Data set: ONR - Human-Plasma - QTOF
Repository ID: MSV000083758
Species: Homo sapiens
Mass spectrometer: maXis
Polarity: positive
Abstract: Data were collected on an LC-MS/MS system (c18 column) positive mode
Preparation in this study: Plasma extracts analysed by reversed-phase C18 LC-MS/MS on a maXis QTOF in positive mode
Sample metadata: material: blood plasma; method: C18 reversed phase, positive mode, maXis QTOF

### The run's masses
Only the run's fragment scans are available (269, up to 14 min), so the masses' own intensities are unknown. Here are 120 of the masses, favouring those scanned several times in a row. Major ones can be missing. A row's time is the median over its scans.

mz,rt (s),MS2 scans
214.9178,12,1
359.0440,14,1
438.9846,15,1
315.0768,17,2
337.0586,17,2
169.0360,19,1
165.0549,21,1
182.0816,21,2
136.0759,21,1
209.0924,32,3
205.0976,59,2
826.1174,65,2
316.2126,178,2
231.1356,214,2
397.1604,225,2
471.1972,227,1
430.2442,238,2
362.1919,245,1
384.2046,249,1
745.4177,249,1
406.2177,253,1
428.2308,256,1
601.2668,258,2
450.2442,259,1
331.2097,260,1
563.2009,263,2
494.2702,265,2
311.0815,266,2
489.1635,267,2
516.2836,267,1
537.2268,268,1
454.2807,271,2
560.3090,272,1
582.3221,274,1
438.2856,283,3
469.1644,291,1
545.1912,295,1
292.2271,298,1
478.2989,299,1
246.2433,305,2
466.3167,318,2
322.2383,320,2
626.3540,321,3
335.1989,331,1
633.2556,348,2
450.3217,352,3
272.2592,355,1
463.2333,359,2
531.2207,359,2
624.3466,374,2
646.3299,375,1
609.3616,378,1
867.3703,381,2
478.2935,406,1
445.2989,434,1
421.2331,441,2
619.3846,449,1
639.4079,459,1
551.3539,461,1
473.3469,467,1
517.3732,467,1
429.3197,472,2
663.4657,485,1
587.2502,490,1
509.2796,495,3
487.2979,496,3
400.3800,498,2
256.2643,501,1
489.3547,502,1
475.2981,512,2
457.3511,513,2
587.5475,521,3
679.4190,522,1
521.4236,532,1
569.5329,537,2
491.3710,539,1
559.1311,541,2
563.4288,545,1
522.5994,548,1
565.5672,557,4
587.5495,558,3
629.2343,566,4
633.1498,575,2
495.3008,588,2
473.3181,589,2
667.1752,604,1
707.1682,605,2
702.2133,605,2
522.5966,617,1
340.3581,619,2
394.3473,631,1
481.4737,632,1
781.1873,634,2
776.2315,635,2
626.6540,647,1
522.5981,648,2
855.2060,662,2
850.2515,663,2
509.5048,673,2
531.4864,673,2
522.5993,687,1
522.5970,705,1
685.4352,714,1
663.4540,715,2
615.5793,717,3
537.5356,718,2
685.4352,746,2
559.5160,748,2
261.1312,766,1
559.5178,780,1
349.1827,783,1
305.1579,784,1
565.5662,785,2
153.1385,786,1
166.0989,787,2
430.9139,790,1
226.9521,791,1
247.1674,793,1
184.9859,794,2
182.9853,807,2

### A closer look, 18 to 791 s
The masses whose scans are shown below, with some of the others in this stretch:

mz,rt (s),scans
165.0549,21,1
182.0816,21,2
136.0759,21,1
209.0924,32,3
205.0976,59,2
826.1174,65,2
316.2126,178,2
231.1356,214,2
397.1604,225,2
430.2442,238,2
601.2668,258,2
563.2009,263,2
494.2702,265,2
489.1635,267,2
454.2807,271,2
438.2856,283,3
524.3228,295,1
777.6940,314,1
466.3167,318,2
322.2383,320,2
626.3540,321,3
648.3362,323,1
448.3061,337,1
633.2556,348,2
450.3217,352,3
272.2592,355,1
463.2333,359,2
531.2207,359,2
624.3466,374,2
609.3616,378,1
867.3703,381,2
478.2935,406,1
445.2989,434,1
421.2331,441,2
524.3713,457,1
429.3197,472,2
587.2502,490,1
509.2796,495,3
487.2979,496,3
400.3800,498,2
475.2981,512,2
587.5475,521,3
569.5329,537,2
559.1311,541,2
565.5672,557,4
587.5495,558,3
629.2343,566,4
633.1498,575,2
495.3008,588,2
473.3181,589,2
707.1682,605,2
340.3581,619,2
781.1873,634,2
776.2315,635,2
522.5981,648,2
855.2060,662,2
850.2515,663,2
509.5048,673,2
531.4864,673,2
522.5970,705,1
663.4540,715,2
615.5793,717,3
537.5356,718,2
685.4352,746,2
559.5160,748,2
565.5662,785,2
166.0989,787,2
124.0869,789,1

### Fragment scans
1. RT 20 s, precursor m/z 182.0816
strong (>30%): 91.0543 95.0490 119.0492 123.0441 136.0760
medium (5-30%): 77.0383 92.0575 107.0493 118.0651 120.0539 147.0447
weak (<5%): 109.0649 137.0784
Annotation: [M+H]+ of Tyrosine (C9H11NO3); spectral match. C(N)(Cc1ccc(O)cc1)C(=O)O. Belongs to Organic acids and derivatives > Carboxylic acids and derivatives.
Peak formulas, by exact mass:
m/z 77.0383 C6H5+ phenyl
m/z 91.0543 C7H7+ benzyl/tropylium
m/z 95.0490 C6H7O+
m/z 107.0493 C7H7O+ hydroxybenzyl
m/z 109.0649 C7H9O+
m/z 118.0651 C8H8N+
m/z 119.0492 C8H7O+
m/z 123.0441 C7H7O2+
m/z 136.0760 C8H10NO+ tyrosine immonium
m/z 147.0447 C9H7O2+

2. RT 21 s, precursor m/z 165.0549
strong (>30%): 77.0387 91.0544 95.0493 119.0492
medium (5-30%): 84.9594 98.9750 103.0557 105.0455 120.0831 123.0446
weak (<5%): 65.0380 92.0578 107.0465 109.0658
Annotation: Appears at about the same time as scan 1, and together they fit one molecule, C9H11NO3, as [M+H]+ there and [M+H-NH3]+ here. That would make the ion C9H9O3+.
Peak formulas, by exact mass:
m/z 65.0380 C5H5+
m/z 77.0387 C6H5+
m/z 91.0544 C7H7+
m/z 95.0493 C6H7O+
m/z 119.0492 C8H7O+
m/z 123.0446 C7H7O2+

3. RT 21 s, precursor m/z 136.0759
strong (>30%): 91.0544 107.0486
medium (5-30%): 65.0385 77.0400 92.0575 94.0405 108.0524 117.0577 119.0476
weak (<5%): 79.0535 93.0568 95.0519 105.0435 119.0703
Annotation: Ion formula C8H10NO+; adduct and structure open. Possibly formed in the source. (p = 1.00).
Peak formulas, by exact mass:
m/z 65.0385 C5H5+
m/z 91.0544 C7H7+
m/z 107.0486 C7H7O+

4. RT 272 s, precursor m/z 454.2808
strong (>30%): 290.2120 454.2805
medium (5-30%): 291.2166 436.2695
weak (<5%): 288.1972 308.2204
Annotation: Likely formula C24H39NO7 ([M+H]+, ion C24H40NO7+). (p = 0.87).
Peak formulas, by exact mass:
m/z 290.2120 C18H28NO2+
m/z 308.2204 C18H30NO3+
m/z 436.2695 C24H38NO6+
m/z 454.2805 precursor

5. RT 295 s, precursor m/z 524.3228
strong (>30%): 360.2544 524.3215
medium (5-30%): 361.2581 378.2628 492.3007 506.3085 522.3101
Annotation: Ion formula C28H46NO8+; adduct and structure open. (p = 0.97).
Peak formulas, by exact mass:
m/z 360.2544 C22H34NO3+
m/z 378.2628 C22H36NO4+
m/z 506.3085 C28H44NO7+
m/z 524.3215 precursor

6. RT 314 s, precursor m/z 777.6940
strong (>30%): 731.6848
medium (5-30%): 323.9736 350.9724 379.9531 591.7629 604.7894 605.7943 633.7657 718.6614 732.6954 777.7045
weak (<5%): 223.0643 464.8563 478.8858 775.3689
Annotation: Ion formula C47H94NaO6+; adduct and structure open. (p = 0.92). Likely class: Carboxylic acids and derivatives.
Peak formulas, by exact mass:
m/z 731.6848 C46H92NaO4+

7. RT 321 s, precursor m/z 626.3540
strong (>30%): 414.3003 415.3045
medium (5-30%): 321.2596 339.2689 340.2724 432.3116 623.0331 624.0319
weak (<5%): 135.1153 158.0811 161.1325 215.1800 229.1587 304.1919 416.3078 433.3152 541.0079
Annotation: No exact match. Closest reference: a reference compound, CC(CCC(=O)O)C1CCC2C3CCC4CC(OC5OC(C(=O)O)C(O)C(O)C5O)CCC4(C)C3CC(O)C12C ([M+H]+ 569.3320), shifted by +57.0215 (+C2H3NO). So [M+H]+ of C32H51NO11. The link is tentative.
Peak formulas, by exact mass:
m/z 161.1325 C12H17+
m/z 215.1800 C16H23+
m/z 229.1587 C16H21O+
m/z 304.1919 C18H26NO3+
m/z 339.2689 C24H35O+
m/z 414.3003 C26H40NO3+

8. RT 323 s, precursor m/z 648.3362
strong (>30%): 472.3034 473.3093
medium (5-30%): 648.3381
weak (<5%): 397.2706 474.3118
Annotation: Comes out with scan 7, and together they fit one molecule, C32H51NO11, as [M+H]+ there and [M+Na]+ here. So this ion is probably C32H51NNaO11+.
Peak formulas, by exact mass:
m/z 472.3034 C26H43NNaO5+
m/z 648.3381 precursor
Ranked candidates for C32H51NO11 [M+Na]+:
14% Glycochenodeoxycholic acid 3-glucuronide, CC(CCC(=O)NCC(=O)O)C1CCC2C3C(O)CC4CC(OC5OC(C(=O)O)C(O)C(O)C5O)CCC4(C)C3CCC12C
10% CC(CCC(=O)NCC(=O)O)C1CCC2C3CCC4CC(OC5OC(C(=O)O)C(O)C(O)C5O)CCC4(C)C3CC(O)C12C (in silico)
76% not listed

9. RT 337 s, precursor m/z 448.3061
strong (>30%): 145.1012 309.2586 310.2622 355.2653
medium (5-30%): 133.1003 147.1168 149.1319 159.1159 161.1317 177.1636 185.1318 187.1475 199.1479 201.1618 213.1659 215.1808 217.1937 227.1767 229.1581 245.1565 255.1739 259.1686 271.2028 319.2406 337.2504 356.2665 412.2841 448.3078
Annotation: Ion formula C26H42NO5+; adduct and structure open. (p = 1.00). Likely class: Steroids and steroid derivatives.
Peak formulas, by exact mass:
m/z 133.1003 C10H13+
m/z 145.1012 C11H13+
m/z 147.1168 C11H15+
m/z 149.1319 C11H17+
m/z 159.1159 C12H15+
m/z 161.1317 C12H17+
m/z 177.1636 C13H21+
m/z 185.1318 C14H17+
m/z 187.1475 C14H19+
m/z 199.1479 C15H19+
m/z 229.1581 C16H21O+
m/z 255.1739 C18H23O+
m/z 259.1686 C17H23O2+
m/z 309.2586 C23H33+
m/z 319.2406 C24H31+
m/z 412.2841 C26H38NO3+
m/z 448.3078 precursor

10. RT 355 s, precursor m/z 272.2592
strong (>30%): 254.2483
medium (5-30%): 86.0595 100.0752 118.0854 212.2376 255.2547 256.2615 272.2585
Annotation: Likely formula C16H33NO2 ([M+H]+, ion C16H34NO2+). (p = 0.80).
Peak formulas, by exact mass:
m/z 86.0595 C4H8NO+
m/z 100.0752 C5H10NO+
m/z 118.0854 C5H12NO2+
m/z 212.2376 C14H30N+
m/z 254.2483 C16H32NO+
m/z 272.2585 precursor
Ranked candidates for C16H33NO2 [M+H]+:
11% CCCCCCCCCCCCN1CCOC(O)C1 (in silico)
89% not listed

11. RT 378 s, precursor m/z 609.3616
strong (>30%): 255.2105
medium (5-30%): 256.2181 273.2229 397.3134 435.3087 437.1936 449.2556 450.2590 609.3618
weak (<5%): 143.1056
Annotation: Likely formula C33H52O10 ([M+H]+, ion C33H53O10+). (p = 0.95). Likely class: Steroids and steroid derivatives.
Peak formulas, by exact mass:
m/z 143.1056 C8H15O2+
m/z 255.2105 C19H27+
m/z 256.2181 C19H28+•
m/z 435.3087 C26H43O5+
m/z 449.2556 C25H37O7+
m/z 609.3618 precursor

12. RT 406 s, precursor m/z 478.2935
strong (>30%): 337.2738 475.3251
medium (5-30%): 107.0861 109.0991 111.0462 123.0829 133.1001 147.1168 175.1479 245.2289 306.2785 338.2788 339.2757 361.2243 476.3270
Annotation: [M+H]+ of LPE 18:2, C23H44NO7P (rule-based lipid annotation). The chain is known only by its carbons and double bonds.
Peak formulas, by exact mass:
m/z 107.0861 C8H11+
m/z 147.1168 C11H15+
m/z 175.1479 C13H19+
m/z 306.2785 C20H36NO+
m/z 337.2738 C21H37O3+

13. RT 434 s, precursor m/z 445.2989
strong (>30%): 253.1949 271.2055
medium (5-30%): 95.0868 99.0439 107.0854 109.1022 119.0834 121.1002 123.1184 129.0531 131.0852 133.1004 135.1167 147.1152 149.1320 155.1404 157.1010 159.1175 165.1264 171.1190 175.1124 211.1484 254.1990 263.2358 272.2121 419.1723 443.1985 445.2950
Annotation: Likely formula C27H40O5 ([M+H]+, ion C27H41O5+). (p = 0.94). Likely class: Steroids and steroid derivatives.
Peak formulas, by exact mass:
m/z 99.0439 C5H7O2+
m/z 107.0854 C8H11+
m/z 121.1002 C9H13+
m/z 131.0852 C10H11+
m/z 133.1004 C10H13+
m/z 135.1167 C10H15+
m/z 149.1320 C11H17+
m/z 157.1010 C12H13+
m/z 159.1175 C12H15+
m/z 165.1264 C11H17O+
m/z 175.1124 C12H15O+
m/z 211.1484 C16H19+
m/z 253.1949 C19H25+
m/z 263.2358 C18H31O+
m/z 271.2055 C19H27O+
m/z 272.2121 C19H28O+•
m/z 445.2950 precursor

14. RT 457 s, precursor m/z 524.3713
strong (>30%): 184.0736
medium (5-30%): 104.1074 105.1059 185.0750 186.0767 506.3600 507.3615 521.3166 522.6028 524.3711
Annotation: Fragments are those of a lysophosphatidylcholine. Mass fits LPC 18:0, C26H54NO7P, as [M+H]+.
Peak formulas, by exact mass:
m/z 104.1074 C5H14NO+
m/z 184.0736 C5H15NO4P+
m/z 506.3600 C26H53NO6P+
m/z 524.3711 precursor

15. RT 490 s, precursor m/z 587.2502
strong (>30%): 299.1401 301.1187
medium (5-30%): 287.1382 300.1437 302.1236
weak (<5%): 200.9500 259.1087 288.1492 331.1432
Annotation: Likely formula C32H34N4O7 ([M+H]+, ion C32H35N4O7+). (p = 0.94). Likely class: Tetrapyrroles and derivatives.
Peak formulas, by exact mass:
m/z 259.1087 C14H15N2O3+
m/z 287.1382 C16H19N2O3+
m/z 288.1492 C19H18N3+
m/z 299.1401 C17H19N2O3+
m/z 301.1187 C16H17N2O4+
m/z 331.1432 C21H19N2O2+

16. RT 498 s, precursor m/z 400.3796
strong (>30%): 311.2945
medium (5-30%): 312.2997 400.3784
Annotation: Ion formula C24H50NO3+; adduct and structure open. (p = 0.98).
Peak formulas, by exact mass:
m/z 311.2945 C20H39O2+
m/z 400.3784 precursor

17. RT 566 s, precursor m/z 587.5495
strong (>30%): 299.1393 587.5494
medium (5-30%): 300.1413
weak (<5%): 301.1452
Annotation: Ion formula C36H72N2NaO2+; adduct and structure open. This ion alone may not settle the call.

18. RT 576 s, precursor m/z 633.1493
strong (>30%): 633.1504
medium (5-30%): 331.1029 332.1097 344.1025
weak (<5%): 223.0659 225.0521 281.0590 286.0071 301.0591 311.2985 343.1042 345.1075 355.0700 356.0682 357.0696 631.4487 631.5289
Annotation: Likely siloxane background ion. A better scan would help confirm this. (p = 0.93)

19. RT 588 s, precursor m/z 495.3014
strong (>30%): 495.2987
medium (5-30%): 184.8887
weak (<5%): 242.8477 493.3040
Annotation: Best ion formula, uncertain: C33H39N2O2+.

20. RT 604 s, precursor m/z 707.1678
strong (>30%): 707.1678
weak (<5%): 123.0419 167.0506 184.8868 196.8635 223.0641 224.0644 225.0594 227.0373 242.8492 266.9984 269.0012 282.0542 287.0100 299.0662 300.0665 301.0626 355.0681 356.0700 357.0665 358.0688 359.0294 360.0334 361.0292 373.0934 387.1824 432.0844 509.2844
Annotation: Likely siloxane background ion. A better scan would help confirm this. (p = 0.93)

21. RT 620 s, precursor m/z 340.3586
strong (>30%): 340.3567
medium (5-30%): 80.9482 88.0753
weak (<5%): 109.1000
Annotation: Ion formula C22H46NO+; adduct and structure open. A better scan would help confirm this.

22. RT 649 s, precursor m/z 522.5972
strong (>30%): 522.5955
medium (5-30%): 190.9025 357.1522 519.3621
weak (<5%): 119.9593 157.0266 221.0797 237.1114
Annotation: Ion formula C36H76N+; adduct and structure open. A better scan would help confirm this.

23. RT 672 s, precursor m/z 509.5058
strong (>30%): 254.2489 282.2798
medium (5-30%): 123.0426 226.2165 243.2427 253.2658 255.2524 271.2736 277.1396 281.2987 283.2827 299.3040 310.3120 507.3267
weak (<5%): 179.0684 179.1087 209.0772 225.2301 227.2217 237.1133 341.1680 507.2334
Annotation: Likely formula C32H64N2O2 ([M+H]+, ion C32H65N2O2+). (p = 0.94). Likely class: Fatty Acyls.
Peak formulas, by exact mass:
m/z 226.2165 C14H28NO+
m/z 243.2427 C14H31N2O+
m/z 254.2489 C16H32NO+
m/z 271.2736 C16H35N2O+
m/z 282.2798 C18H36NO+
m/z 299.3040 C18H39N2O+
m/z 310.3120 C20H40NO+
Ranked candidates for C32H64N2O2 [M+H]+:
50% N-[2-(tetradecanoylamino)ethyl]hexadecanamide, CCCCCCCCCCCCCCCC(=O)NCCNC(=O)CCCCCCCCCCCCC
50% not listed

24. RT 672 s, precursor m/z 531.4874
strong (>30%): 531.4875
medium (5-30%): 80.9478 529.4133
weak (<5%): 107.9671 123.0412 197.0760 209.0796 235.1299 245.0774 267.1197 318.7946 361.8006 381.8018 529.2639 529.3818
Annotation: Elutes with scan 23, and together they fit one molecule, C32H64N2O2, as [M+H]+ there and [M+Na]+ here. So this ion is probably C32H64N2NaO2+.

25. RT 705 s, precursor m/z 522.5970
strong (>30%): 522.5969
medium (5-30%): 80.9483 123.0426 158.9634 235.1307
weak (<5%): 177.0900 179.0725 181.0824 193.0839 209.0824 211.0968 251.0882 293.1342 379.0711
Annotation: Best ion formula, uncertain: C36H76N+. A better scan would help confirm this.

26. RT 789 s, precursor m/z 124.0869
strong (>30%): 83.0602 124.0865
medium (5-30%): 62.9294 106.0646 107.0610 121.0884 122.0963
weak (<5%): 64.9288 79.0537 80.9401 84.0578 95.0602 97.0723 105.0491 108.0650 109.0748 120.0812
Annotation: Ion formula C6H10N3+; adduct and structure open. (p = 1.00). Likely class: Diazines.
Peak formulas, by exact mass:
m/z 83.0602 C4H7N2+
m/z 95.0602 C5H7N2+
m/z 107.0610 C6H7N2+
m/z 124.0865 precursor

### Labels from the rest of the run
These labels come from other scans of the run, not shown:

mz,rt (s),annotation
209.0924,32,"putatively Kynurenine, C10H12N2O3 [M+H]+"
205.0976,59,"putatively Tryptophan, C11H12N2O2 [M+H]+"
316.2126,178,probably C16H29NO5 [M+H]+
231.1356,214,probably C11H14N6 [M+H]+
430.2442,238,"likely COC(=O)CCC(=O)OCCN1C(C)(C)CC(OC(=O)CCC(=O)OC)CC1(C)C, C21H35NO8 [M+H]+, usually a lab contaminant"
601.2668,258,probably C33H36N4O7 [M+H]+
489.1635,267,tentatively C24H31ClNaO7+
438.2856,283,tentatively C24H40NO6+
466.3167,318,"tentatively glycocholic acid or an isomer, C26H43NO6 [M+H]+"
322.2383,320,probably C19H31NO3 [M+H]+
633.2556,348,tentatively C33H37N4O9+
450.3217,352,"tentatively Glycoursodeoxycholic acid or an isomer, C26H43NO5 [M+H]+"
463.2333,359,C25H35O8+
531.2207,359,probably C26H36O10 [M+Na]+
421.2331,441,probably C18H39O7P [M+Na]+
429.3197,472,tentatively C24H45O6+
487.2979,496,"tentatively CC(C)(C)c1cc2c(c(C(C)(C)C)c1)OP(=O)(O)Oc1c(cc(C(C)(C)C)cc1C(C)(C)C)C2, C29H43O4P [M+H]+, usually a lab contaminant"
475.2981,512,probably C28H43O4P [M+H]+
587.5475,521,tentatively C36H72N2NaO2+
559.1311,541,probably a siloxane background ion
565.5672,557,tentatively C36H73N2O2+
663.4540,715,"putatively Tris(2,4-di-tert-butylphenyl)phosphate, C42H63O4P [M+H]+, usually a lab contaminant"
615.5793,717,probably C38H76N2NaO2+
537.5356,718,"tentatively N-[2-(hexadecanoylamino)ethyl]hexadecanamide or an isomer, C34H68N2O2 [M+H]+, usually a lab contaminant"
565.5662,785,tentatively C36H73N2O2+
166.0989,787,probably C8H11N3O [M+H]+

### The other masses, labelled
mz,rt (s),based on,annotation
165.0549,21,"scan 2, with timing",probably [M+H-NH3]+ of the molecule that gives 182.0816 (putatively Tyrosine)
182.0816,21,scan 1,"putatively Tyrosine, C9H11NO3 [M+H]+"
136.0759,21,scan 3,C8H10NO+
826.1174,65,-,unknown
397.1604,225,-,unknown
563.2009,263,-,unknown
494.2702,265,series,"likely an ethoxylated polymer, one of a series 44.026 Da apart in neutral mass"
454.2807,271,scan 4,probably C24H39NO7 [M+H]+
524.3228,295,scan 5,C28H46NO8+
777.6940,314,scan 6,C47H94NaO6+
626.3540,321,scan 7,probably C32H51NO11 [M+H]+
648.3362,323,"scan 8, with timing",probably [M+Na]+ of the molecule that gives 626.3540 (C32H51NO11)
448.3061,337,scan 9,C26H42NO5+
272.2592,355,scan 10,probably C16H33NO2 [M+H]+
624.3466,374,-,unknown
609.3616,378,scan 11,probably C33H52O10 [M+H]+
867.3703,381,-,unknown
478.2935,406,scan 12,"LPE 18:2, C23H44NO7P [M+H]+"
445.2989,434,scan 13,probably C27H40O5 [M+H]+
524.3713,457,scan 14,"LPC 18:0, C26H54NO7P [M+H]+"
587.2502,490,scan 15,probably C32H34N4O7 [M+H]+
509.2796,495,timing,"probably [M+Na]+ of the molecule that gives 487.2979 (C29H43O4P), usually a lab contaminant"
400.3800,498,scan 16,C24H50NO3+
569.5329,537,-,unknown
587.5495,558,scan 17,probably C36H72N2NaO2+
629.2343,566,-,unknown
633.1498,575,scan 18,probably a siloxane background ion
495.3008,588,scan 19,tentatively C33H39N2O2+
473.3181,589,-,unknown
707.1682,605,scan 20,probably a siloxane background ion
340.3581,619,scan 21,probably C22H46NO+
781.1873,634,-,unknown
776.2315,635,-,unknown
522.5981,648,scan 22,probably C36H76N+
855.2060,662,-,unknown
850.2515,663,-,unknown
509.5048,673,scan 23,probably C32H64N2O2 [M+H]+
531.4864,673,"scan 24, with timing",probably [M+Na]+ of the molecule that gives 509.5048 (C32H64N2O2)
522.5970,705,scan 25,tentatively C36H76N+
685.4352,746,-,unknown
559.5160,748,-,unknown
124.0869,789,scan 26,C6H10N3+

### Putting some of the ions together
- At 21 s, 2 masses probably come from one molecule, putatively Tyrosine (C9H11NO3): 182.0816 [M+H]+ and 165.0549 [M+H-NH3]+.
- At 321 s, 2 masses probably come from one molecule, C32H51NO11: 626.3540 [M+H]+ and 648.3362 [M+Na]+.
- At 496 s, 2 masses probably come from one molecule, tentatively CC(C)(C)c1cc2c(c(C(C)(C)C)c1)OP(=O)(O)Oc1c(cc(C(C)(C)C)cc1C(C)(C)C)C2 (C29H43O4P), usually a lab contaminant: 487.2979 [M+H]+ and 509.2796 [M+Na]+.
- At 673 s, 2 masses probably come from one molecule, C32H64N2O2: 509.5048 [M+H]+ and 531.4864 [M+Na]+.